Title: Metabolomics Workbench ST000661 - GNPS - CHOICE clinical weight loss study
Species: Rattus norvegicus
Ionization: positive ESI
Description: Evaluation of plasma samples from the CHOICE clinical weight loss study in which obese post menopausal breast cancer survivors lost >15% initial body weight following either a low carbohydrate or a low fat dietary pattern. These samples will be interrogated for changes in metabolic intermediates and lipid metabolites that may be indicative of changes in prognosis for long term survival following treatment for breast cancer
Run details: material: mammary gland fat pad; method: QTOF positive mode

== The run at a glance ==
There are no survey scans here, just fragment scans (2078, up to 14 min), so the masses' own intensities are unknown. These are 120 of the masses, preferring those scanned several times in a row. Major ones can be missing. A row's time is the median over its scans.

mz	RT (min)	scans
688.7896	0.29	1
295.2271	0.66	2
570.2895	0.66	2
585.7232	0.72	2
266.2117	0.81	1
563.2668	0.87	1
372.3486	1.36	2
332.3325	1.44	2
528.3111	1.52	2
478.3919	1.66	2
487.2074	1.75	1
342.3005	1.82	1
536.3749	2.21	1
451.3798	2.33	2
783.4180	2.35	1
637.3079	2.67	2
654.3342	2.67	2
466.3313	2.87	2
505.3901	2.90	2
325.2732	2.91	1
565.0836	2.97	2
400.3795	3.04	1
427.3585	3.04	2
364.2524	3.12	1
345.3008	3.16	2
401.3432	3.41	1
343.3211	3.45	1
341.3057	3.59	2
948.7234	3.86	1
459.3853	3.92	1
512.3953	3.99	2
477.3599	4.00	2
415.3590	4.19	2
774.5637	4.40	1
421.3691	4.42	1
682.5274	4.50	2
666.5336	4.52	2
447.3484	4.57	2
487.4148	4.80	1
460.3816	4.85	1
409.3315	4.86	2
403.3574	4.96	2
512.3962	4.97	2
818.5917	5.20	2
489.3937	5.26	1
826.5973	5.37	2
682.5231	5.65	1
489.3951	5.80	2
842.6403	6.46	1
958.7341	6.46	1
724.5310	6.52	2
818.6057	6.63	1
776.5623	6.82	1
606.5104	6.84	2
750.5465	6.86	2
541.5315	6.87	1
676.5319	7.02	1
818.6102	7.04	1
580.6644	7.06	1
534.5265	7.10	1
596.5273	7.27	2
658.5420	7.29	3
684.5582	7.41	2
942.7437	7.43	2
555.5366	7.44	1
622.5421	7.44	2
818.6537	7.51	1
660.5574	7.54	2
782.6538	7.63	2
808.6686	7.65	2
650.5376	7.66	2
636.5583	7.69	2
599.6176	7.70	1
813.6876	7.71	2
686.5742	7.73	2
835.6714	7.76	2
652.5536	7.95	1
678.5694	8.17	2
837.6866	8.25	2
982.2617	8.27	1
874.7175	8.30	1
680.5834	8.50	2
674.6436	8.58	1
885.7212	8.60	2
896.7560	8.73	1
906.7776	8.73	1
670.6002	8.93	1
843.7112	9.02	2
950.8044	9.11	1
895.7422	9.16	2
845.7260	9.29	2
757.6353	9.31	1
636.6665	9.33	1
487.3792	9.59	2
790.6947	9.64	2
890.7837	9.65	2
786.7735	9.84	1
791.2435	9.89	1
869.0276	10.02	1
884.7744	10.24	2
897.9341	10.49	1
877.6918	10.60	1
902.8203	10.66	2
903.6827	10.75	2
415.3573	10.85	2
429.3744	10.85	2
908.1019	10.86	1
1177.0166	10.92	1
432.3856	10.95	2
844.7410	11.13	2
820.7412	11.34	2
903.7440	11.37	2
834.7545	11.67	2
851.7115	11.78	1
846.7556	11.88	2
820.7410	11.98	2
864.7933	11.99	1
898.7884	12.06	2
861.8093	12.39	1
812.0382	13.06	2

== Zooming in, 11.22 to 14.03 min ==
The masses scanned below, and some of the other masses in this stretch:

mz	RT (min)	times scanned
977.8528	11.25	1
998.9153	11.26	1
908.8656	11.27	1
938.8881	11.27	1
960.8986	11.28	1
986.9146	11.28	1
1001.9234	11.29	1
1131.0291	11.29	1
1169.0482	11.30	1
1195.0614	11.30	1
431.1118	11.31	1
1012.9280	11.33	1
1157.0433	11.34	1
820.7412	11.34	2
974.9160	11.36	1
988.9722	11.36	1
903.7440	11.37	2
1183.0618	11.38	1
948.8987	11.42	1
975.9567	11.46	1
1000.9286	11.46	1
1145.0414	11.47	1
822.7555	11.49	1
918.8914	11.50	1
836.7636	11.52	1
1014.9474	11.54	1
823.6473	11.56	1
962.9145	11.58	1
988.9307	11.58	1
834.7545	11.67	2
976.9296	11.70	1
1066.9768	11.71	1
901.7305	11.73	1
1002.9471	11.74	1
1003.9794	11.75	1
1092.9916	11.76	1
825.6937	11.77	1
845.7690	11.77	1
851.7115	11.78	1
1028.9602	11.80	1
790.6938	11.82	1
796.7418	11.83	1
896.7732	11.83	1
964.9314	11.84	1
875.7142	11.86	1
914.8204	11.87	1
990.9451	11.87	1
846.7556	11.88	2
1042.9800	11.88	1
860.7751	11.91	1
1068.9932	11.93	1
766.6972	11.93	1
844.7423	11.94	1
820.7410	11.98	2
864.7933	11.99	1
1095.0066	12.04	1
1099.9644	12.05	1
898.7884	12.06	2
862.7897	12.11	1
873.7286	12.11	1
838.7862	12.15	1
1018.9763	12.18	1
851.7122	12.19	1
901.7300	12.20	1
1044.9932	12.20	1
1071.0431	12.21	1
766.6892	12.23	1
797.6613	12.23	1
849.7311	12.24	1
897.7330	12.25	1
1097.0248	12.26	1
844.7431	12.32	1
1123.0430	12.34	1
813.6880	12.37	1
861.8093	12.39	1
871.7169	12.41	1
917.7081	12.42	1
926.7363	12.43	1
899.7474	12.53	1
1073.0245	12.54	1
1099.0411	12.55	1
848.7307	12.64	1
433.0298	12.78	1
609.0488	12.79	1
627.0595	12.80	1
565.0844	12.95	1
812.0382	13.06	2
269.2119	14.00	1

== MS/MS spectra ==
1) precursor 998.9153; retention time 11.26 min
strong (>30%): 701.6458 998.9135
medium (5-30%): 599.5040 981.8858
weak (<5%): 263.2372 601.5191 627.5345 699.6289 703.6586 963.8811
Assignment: triacylglycerol; TG 61:4; C64H116O6; [M+NH4]+.
Fragment ions:
m/z 998.9135 precursor
m/z 981.8858 C64H117O6+ loss of NH3
m/z 701.6458 C46H85O4+
m/z 699.6289 C46H83O4+
m/z 601.5191 C39H69O4+
m/z 599.5040 C39H67O4+

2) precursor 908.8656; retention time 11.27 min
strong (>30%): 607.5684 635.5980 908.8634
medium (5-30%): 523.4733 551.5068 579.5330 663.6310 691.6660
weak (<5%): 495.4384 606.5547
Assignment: [M+NH4]+ of TG 54:0, C57H110O6 (rule-based lipid annotation).
Fragment ions:
m/z 908.8634 precursor
m/z 691.6660 C45H87O4+
m/z 663.6310 C43H83O4+
m/z 635.5980 C41H79O4+
m/z 607.5684 C39H75O4+
m/z 551.5068 C35H67O4+
m/z 523.4733 C33H63O4+

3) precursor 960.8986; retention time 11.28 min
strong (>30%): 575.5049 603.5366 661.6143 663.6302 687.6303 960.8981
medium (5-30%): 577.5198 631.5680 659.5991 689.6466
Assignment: [M+NH4]+ of TG 58:2, C61H114O6 (rule-based lipid annotation).
Fragment ions:
m/z 960.8981 precursor
m/z 689.6466 C45H85O4+
m/z 687.6303 C45H83O4+
m/z 663.6302 C43H83O4+
m/z 661.6143 C43H81O4+
m/z 659.5991 C43H79O4+
m/z 631.5680 C41H75O4+
m/z 603.5366 C39H71O4+
m/z 577.5198 C37H69O4+
m/z 575.5049 C37H67O4+

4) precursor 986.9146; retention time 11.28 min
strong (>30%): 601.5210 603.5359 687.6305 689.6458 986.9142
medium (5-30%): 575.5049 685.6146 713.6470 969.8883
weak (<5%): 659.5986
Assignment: triacylglycerol; TG 60:3; C63H116O6; [M+NH4]+.
Fragment ions:
m/z 986.9142 precursor
m/z 969.8883 C63H117O6+ loss of NH3
m/z 713.6470 C47H85O4+
m/z 689.6458 C45H85O4+
m/z 687.6305 C45H83O4+
m/z 685.6146 C45H81O4+
m/z 659.5986 C43H79O4+
m/z 603.5359 C39H71O4+
m/z 601.5210 C39H69O4+
m/z 575.5049 C37H67O4+

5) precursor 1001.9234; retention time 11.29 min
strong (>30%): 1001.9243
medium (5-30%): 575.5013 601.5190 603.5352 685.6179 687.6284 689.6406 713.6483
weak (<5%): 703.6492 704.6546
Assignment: Ion formula probably C63H121N2O6+. This ion alone may not settle the call.
Fragment ions:
m/z 1001.9243 precursor
m/z 713.6483 C47H85O4+
m/z 704.6546 C45H86NO4+
m/z 703.6492 C45H85NO4+•
m/z 689.6406 C40H85N2O6+
m/z 685.6179 C45H81O4+
m/z 575.5013 C32H67N2O6+

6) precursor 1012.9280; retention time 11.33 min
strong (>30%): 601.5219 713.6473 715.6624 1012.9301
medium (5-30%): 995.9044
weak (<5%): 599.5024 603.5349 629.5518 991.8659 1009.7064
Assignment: Lipid: TG 62:4 (C65H118O6, [M+NH4]+).
Fragment ions:
m/z 1012.9301 precursor
m/z 995.9044 C65H119O6+ loss of NH3
m/z 715.6624 C47H87O4+
m/z 713.6473 C47H85O4+
m/z 603.5349 C39H71O4+
m/z 601.5219 C39H69O4+
m/z 599.5024 C39H67O4+

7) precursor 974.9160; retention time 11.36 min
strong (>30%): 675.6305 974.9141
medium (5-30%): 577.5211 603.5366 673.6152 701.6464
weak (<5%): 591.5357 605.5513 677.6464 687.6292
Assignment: triacylglycerol; TG 59:2; C62H116O6; [M+NH4]+. Sum composition; the individual chains are not resolved.
Fragment ions:
m/z 974.9141 precursor
m/z 701.6464 C46H85O4+
m/z 687.6292 C45H83O4+
m/z 677.6464 C44H85O4+
m/z 675.6305 C44H83O4+
m/z 673.6152 C44H81O4+
m/z 605.5513 C39H73O4+
m/z 603.5366 C39H71O4+
m/z 591.5357 C38H71O4+
m/z 577.5211 C37H69O4+

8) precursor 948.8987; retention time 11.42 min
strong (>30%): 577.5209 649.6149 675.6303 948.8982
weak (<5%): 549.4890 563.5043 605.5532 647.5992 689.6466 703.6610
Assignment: [M+NH4]+ of TG 57:1, C60H114O6 (rule-based lipid annotation).
Fragment ions:
m/z 948.8982 precursor
m/z 703.6610 C46H87O4+
m/z 689.6466 C45H85O4+
m/z 675.6303 C44H83O4+
m/z 649.6149 C42H81O4+
m/z 647.5992 C42H79O4+
m/z 605.5532 C39H73O4+
m/z 577.5209 C37H69O4+
m/z 563.5043 C36H67O4+
m/z 549.4890 C35H65O4+

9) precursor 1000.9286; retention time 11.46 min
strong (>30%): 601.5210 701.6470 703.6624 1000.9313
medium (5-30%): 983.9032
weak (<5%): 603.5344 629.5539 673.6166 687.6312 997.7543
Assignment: triacylglycerol; TG 61:3; C64H118O6; [M+NH4]+.
Fragment ions:
m/z 1000.9313 precursor
m/z 983.9032 C64H119O6+ loss of NH3
m/z 703.6624 C46H87O4+
m/z 701.6470 C46H85O4+
m/z 601.5210 C39H69O4+

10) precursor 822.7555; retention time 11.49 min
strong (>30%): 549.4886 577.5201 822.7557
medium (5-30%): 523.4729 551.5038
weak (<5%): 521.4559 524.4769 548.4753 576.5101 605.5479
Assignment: [M+NH4]+ of TG 48:1, C51H96O6 (rule-based lipid annotation).
Fragment ions:
m/z 822.7557 precursor
m/z 577.5201 C37H69O4+
m/z 551.5038 C35H67O4+
m/z 549.4886 C35H65O4+
m/z 523.4729 C33H63O4+
m/z 521.4559 C33H61O4+

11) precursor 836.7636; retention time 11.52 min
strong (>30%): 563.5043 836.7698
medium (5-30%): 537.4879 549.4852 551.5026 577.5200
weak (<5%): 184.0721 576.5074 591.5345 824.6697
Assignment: Ion formula probably C52H100NO6+.

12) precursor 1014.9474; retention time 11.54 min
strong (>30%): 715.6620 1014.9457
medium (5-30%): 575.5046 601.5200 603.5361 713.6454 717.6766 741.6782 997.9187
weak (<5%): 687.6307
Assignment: [M+NH4]+ of TG 62:3, C65H120O6 (rule-based lipid annotation). Only the total of carbons and double bonds is known.
Fragment ions:
m/z 1014.9457 precursor
m/z 997.9187 C65H121O6+ loss of NH3
m/z 741.6782 C49H89O4+
m/z 717.6766 C47H89O4+
m/z 715.6620 C47H87O4+
m/z 713.6454 C47H85O4+
m/z 687.6307 C45H83O4+
m/z 603.5361 C39H71O4+
m/z 601.5200 C39H69O4+
m/z 575.5046 C37H67O4+

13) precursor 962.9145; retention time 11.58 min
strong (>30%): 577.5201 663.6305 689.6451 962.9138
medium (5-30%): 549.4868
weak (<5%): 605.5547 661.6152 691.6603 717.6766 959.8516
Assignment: triacylglycerol; TG 58:1; C61H116O6; [M+NH4]+. Sum composition; the individual chains are not resolved.
Fragment ions:
m/z 962.9138 precursor
m/z 717.6766 C47H89O4+
m/z 691.6603 C45H87O4+
m/z 689.6451 C45H85O4+
m/z 663.6305 C43H83O4+
m/z 661.6152 C43H81O4+
m/z 605.5547 C39H73O4+
m/z 577.5201 C37H69O4+
m/z 549.4868 C35H65O4+

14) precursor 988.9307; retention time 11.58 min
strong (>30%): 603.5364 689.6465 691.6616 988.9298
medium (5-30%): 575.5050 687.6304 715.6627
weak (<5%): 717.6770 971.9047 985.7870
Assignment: Level 3: TG 60:2 | C63H118O6 | [M+NH4]+.
Fragment ions:
m/z 988.9298 precursor
m/z 971.9047 C63H119O6+ loss of NH3
m/z 717.6770 C47H89O4+
m/z 715.6627 C47H87O4+
m/z 691.6616 C45H87O4+
m/z 689.6465 C45H85O4+
m/z 687.6304 C45H83O4+
m/z 603.5364 C39H71O4+
m/z 575.5050 C37H67O4+

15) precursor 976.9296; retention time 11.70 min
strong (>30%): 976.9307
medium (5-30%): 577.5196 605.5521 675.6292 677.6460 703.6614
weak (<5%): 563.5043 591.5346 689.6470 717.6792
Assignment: [M+NH4]+ of TG 59:1, C62H118O6 (rule-based lipid annotation). Sum composition; the individual chains are not resolved.
Fragment ions:
m/z 976.9307 precursor
m/z 717.6792 C47H89O4+
m/z 703.6614 C46H87O4+
m/z 689.6470 C45H85O4+
m/z 677.6460 C44H85O4+
m/z 675.6292 C44H83O4+
m/z 605.5521 C39H73O4+
m/z 591.5346 C38H71O4+
m/z 577.5196 C37H69O4+
m/z 563.5043 C36H67O4+

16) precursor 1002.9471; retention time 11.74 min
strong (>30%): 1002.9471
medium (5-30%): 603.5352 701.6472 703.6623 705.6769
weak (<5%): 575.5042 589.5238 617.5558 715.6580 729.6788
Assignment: Lipid: TG 61:2 (C64H120O6, [M+NH4]+). Sum composition; the individual chains are not resolved.
Fragment ions:
m/z 1002.9471 precursor
m/z 729.6788 C48H89O4+
m/z 715.6580 C47H87O4+
m/z 705.6769 C46H89O4+
m/z 703.6623 C46H87O4+
m/z 701.6472 C46H85O4+
m/z 617.5558 C40H73O4+
m/z 603.5352 C39H71O4+
m/z 589.5238 C38H69O4+
m/z 575.5042 C37H67O4+

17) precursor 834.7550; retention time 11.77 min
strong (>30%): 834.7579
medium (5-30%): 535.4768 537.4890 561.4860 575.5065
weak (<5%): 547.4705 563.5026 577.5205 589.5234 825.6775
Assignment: triacylglycerol; TG 49:2; C52H96O6; [M+NH4]+.
Fragment ions:
m/z 834.7579 precursor
m/z 589.5234 C38H69O4+
m/z 577.5205 C37H69O4+
m/z 575.5065 C37H67O4+
m/z 563.5026 C36H67O4+
m/z 537.4890 C34H65O4+
m/z 535.4768 C34H63O4+

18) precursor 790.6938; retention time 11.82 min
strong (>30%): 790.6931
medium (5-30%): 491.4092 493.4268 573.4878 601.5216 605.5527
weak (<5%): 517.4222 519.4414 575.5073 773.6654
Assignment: triacylglycerol; TG 46:3; C49H88O6; [M+NH4]+.
Fragment ions:
m/z 790.6931 precursor
m/z 773.6654 C49H89O6+ loss of NH3
m/z 605.5527 C39H73O4+
m/z 601.5216 C39H69O4+
m/z 575.5073 C37H67O4+
m/z 573.4878 C37H65O4+
m/z 519.4414 C33H59O4+
m/z 493.4268 C31H57O4+
m/z 491.4092 C31H55O4+

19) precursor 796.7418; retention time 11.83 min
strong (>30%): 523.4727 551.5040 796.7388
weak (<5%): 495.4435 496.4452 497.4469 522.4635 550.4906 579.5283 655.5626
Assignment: Lipid: TG 46:0 (C49H94O6, [M+NH4]+).
Fragment ions:
m/z 796.7388 precursor
m/z 551.5040 C35H67O4+
m/z 523.4727 C33H63O4+
m/z 495.4435 C31H59O4+

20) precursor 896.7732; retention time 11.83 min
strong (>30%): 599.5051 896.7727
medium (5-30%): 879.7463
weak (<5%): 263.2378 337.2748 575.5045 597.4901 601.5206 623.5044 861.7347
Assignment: triacylglycerol; TG 54:6; C57H98O6; [M+NH4]+.
Fragment ions:
m/z 896.7727 precursor
m/z 879.7463 C57H99O6+ loss of NH3
m/z 601.5206 C39H69O4+
m/z 599.5051 C39H67O4+
m/z 597.4901 C39H65O4+
m/z 575.5045 C37H67O4+

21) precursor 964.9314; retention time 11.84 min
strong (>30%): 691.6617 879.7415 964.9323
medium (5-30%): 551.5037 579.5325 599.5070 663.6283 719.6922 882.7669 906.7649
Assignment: Lipid: TG 58:0 (C61H118O6, [M+NH4]+).
Fragment ions:
m/z 964.9323 precursor
m/z 719.6922 C47H91O4+
m/z 691.6617 C45H87O4+
m/z 663.6283 C43H83O4+
m/z 551.5037 C35H67O4+

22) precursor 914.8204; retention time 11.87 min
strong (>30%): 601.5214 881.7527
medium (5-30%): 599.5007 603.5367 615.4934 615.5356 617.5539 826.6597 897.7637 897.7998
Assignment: Level 3: TG 55:4 | C58H104O6 | [M+NH4]+. Sum composition; the individual chains are not resolved.
Fragment ions:
m/z 617.5539 C40H73O4+
m/z 615.5356 C40H71O4+
m/z 603.5367 C39H71O4+
m/z 601.5214 C39H69O4+

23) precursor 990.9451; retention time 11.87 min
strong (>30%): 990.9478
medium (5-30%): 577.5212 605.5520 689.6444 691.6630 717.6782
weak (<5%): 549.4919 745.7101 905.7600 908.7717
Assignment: triacylglycerol; TG 60:1; C63H120O6; [M+NH4]+.
Fragment ions:
m/z 990.9478 precursor
m/z 745.7101 C49H93O4+
m/z 717.6782 C47H89O4+
m/z 691.6630 C45H87O4+
m/z 689.6444 C45H85O4+
m/z 605.5520 C39H73O4+
m/z 577.5212 C37H69O4+

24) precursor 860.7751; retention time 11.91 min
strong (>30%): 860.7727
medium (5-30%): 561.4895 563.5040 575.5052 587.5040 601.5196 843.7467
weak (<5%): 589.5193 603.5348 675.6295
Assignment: Level 3: TG 51:3 | C54H98O6 | [M+NH4]+.
Fragment ions:
m/z 860.7727 precursor
m/z 843.7467 C54H99O6+ loss of NH3
m/z 675.6295 C44H83O4+
m/z 603.5348 C39H71O4+
m/z 601.5196 C39H69O4+
m/z 589.5193 C38H69O4+
m/z 587.5040 C38H67O4+
m/z 575.5052 C37H67O4+
m/z 563.5040 C36H67O4+
m/z 561.4895 C36H65O4+

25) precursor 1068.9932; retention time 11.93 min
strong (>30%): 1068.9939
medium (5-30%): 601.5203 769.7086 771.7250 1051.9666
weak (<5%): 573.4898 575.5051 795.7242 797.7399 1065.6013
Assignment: C69H130NO6+; most likely C69H126O6 as [M+NH4]+. No structure assigned. Likely class: Glycerolipids.
Fragment ions:
m/z 1068.9939 precursor
m/z 1051.9666 C69H127O6+ loss of NH3
m/z 797.7399 C53H97O4+
m/z 795.7242 C53H95O4+
m/z 771.7250 C51H95O4+
m/z 769.7086 C51H93O4+
m/z 601.5203 C39H69O4+

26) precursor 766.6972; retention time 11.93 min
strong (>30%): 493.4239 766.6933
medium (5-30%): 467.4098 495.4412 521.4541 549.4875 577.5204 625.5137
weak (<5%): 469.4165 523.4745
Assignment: Lipid: TG 44:1 (C47H88O6, [M+NH4]+).
Fragment ions:
m/z 766.6933 precursor
m/z 577.5204 C37H69O4+
m/z 549.4875 C35H65O4+
m/z 523.4745 C33H63O4+
m/z 495.4412 C31H59O4+
m/z 493.4239 C31H57O4+
m/z 467.4098 C29H55O4+

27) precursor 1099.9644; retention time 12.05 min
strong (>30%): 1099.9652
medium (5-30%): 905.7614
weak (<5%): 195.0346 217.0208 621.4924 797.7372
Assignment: The ion is C71H128NaO6+. This ion alone may not settle the call.

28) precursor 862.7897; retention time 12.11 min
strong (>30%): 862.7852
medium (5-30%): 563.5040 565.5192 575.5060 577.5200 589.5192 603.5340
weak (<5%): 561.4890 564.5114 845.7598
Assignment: [M+NH4]+ of TG 51:2, C54H100O6 (rule-based lipid annotation).
Fragment ions:
m/z 862.7852 precursor
m/z 845.7598 C54H101O6+ loss of NH3
m/z 603.5340 C39H71O4+
m/z 589.5192 C38H69O4+
m/z 577.5200 C37H69O4+
m/z 575.5060 C37H67O4+
m/z 565.5192 C36H69O4+
m/z 563.5040 C36H67O4+
m/z 561.4890 C36H65O4+

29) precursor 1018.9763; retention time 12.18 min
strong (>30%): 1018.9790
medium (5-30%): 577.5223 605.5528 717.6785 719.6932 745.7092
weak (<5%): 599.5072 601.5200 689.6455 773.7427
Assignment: [M+NH4]+ of TG 62:1, C65H124O6 (rule-based lipid annotation).
Fragment ions:
m/z 1018.9790 precursor
m/z 773.7427 C51H97O4+
m/z 745.7092 C49H93O4+
m/z 719.6932 C47H91O4+
m/z 717.6785 C47H89O4+
m/z 689.6455 C45H85O4+
m/z 605.5528 C39H73O4+
m/z 577.5223 C37H69O4+

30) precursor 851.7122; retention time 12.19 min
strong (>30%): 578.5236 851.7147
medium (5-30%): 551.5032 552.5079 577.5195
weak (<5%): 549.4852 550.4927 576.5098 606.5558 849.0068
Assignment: Ion formula probably C53H96NaO6+.

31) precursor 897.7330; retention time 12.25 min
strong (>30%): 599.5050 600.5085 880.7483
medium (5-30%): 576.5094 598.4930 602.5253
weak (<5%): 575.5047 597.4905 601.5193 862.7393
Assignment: Ion formula probably C55H102KO6+. This ion alone may not settle the call.

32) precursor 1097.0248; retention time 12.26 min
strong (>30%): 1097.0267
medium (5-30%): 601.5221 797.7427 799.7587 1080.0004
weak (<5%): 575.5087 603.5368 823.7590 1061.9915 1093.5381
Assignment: C71H134NO6+; most likely C71H130O6 as [M+NH4]+. No structure assigned. Likely class: Glycerolipids.
Fragment ions:
m/z 1097.0267 precursor
m/z 1080.0004 C71H131O6+ loss of NH3
m/z 799.7587 C53H99O4+
m/z 797.7427 C53H97O4+

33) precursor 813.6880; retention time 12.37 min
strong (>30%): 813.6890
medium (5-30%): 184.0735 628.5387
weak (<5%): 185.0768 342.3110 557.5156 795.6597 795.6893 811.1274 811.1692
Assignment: sphingomyelin; SM 42:2;O2; C47H93N2O6P; [M+H]+.
Fragment ions:
m/z 813.6890 precursor
m/z 184.0735 C5H15NO4P+

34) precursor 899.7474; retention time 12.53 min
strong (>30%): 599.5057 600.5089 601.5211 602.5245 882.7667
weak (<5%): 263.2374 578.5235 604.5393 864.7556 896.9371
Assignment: The ion is C55H104KO6+. This ion alone may not settle the call.

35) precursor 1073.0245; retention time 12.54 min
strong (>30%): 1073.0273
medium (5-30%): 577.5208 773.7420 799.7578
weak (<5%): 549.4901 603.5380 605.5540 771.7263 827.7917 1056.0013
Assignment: Ion formula probably C69H134NO6+.
Fragment ions:
m/z 1073.0273 precursor
m/z 1056.0013 C69H131O6+ loss of NH3
m/z 827.7917 C55H103O4+
m/z 799.7578 C53H99O4+
m/z 773.7420 C51H97O4+
m/z 771.7263 C51H95O4+
m/z 605.5540 C39H73O4+
m/z 603.5380 C39H71O4+

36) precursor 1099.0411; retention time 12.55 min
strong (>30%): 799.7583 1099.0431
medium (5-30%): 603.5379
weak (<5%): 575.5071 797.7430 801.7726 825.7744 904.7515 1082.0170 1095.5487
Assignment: C71H136NO6+; most likely C71H132O6 as [M+NH4]+. No structure assigned. Likely class: Glycerolipids.
Fragment ions:
m/z 1099.0431 precursor
m/z 1082.0170 C71H133O6+ loss of NH3
m/z 825.7744 C55H101O4+
m/z 801.7726 C53H101O4+
m/z 799.7583 C53H99O4+
m/z 797.7430 C53H97O4+

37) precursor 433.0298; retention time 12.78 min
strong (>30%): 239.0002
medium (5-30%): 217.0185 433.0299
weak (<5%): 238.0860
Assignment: Tentative formulas, best first: C11H16N4NaO9P2+, score 0.19.

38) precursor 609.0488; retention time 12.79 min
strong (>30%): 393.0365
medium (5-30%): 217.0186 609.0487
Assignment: Tentative formulas, best first: C26H18NaO16+, score 0.12.

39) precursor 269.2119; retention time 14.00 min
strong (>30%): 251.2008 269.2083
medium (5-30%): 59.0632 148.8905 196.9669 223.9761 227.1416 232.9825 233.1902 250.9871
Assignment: Precursor loses H2O to 251.2008, 2 H2O to 233.1902.

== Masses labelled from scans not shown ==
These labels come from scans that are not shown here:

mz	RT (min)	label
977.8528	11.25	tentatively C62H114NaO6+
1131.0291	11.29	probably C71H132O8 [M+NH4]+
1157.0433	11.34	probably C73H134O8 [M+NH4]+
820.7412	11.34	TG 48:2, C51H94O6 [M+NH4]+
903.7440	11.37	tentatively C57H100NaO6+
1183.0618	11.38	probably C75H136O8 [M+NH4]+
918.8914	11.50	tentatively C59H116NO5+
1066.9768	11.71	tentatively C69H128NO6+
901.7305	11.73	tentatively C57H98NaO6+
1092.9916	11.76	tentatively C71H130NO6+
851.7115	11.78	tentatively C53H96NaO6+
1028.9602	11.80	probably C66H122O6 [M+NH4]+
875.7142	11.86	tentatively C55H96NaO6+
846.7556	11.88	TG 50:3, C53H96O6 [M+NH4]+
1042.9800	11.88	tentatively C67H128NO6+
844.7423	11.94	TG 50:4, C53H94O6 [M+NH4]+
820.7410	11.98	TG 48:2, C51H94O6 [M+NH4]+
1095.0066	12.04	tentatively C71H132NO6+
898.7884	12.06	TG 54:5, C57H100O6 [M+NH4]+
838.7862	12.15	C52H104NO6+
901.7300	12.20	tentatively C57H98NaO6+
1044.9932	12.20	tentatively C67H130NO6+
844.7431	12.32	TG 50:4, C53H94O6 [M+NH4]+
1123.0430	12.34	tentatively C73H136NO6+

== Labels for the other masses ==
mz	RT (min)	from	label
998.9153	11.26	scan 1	TG 61:4, C64H116O6 [M+NH4]+
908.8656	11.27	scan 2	TG 54:0, C57H110O6 [M+NH4]+
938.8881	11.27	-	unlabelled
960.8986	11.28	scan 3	TG 58:2, C61H114O6 [M+NH4]+
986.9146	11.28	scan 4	TG 60:3, C63H116O6 [M+NH4]+
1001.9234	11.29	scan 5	tentatively C63H121N2O6+
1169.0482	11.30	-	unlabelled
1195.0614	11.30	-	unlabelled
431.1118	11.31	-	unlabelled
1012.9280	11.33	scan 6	TG 62:4, C65H118O6 [M+NH4]+
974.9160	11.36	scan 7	TG 59:2, C62H116O6 [M+NH4]+
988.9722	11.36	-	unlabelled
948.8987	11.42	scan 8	TG 57:1, C60H114O6 [M+NH4]+
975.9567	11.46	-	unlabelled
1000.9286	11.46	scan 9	TG 61:3, C64H118O6 [M+NH4]+
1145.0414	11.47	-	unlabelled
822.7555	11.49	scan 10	TG 48:1, C51H96O6 [M+NH4]+
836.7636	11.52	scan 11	perhaps an isotope peak of C52H100NO6+
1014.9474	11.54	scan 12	TG 62:3, C65H120O6 [M+NH4]+
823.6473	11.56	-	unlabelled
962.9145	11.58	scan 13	TG 58:1, C61H116O6 [M+NH4]+
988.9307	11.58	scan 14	TG 60:2, C63H118O6 [M+NH4]+
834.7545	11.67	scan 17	TG 49:2, C52H96O6 [M+NH4]+
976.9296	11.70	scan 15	TG 59:1, C62H118O6 [M+NH4]+
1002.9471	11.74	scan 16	TG 61:2, C64H120O6 [M+NH4]+
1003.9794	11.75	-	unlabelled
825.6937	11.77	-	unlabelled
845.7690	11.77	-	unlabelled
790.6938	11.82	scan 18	TG 46:3, C49H88O6 [M+NH4]+
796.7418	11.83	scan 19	TG 46:0, C49H94O6 [M+NH4]+
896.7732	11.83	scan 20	TG 54:6, C57H98O6 [M+NH4]+
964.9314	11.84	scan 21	TG 58:0, C61H118O6 [M+NH4]+
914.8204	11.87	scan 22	TG 55:4, C58H104O6 [M+NH4]+
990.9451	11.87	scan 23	TG 60:1, C63H120O6 [M+NH4]+
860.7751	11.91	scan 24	TG 51:3, C54H98O6 [M+NH4]+
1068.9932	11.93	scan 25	probably C69H126O6 [M+NH4]+
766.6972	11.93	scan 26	TG 44:1, C47H88O6 [M+NH4]+
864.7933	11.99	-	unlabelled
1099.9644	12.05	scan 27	probably C71H128NaO6+
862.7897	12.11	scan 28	TG 51:2, C54H100O6 [M+NH4]+
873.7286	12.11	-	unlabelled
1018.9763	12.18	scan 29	TG 62:1, C65H124O6 [M+NH4]+
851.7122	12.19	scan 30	tentatively C53H96NaO6+
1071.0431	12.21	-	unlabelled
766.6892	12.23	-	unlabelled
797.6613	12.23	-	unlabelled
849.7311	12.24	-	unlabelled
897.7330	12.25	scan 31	tentatively C55H102KO6+
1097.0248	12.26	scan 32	probably C71H130O6 [M+NH4]+
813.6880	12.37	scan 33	SM 42:2;O2, C47H93N2O6P [M+H]+
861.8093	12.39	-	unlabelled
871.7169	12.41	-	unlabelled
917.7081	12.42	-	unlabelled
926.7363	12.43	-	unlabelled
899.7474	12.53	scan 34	probably C55H104KO6+
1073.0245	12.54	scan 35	tentatively C69H134NO6+
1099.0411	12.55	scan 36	probably C71H132O6 [M+NH4]+
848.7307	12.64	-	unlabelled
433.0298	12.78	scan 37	unlabelled
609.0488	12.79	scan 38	unlabelled
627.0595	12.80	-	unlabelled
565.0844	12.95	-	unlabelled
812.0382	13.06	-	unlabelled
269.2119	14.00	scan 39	unlabelled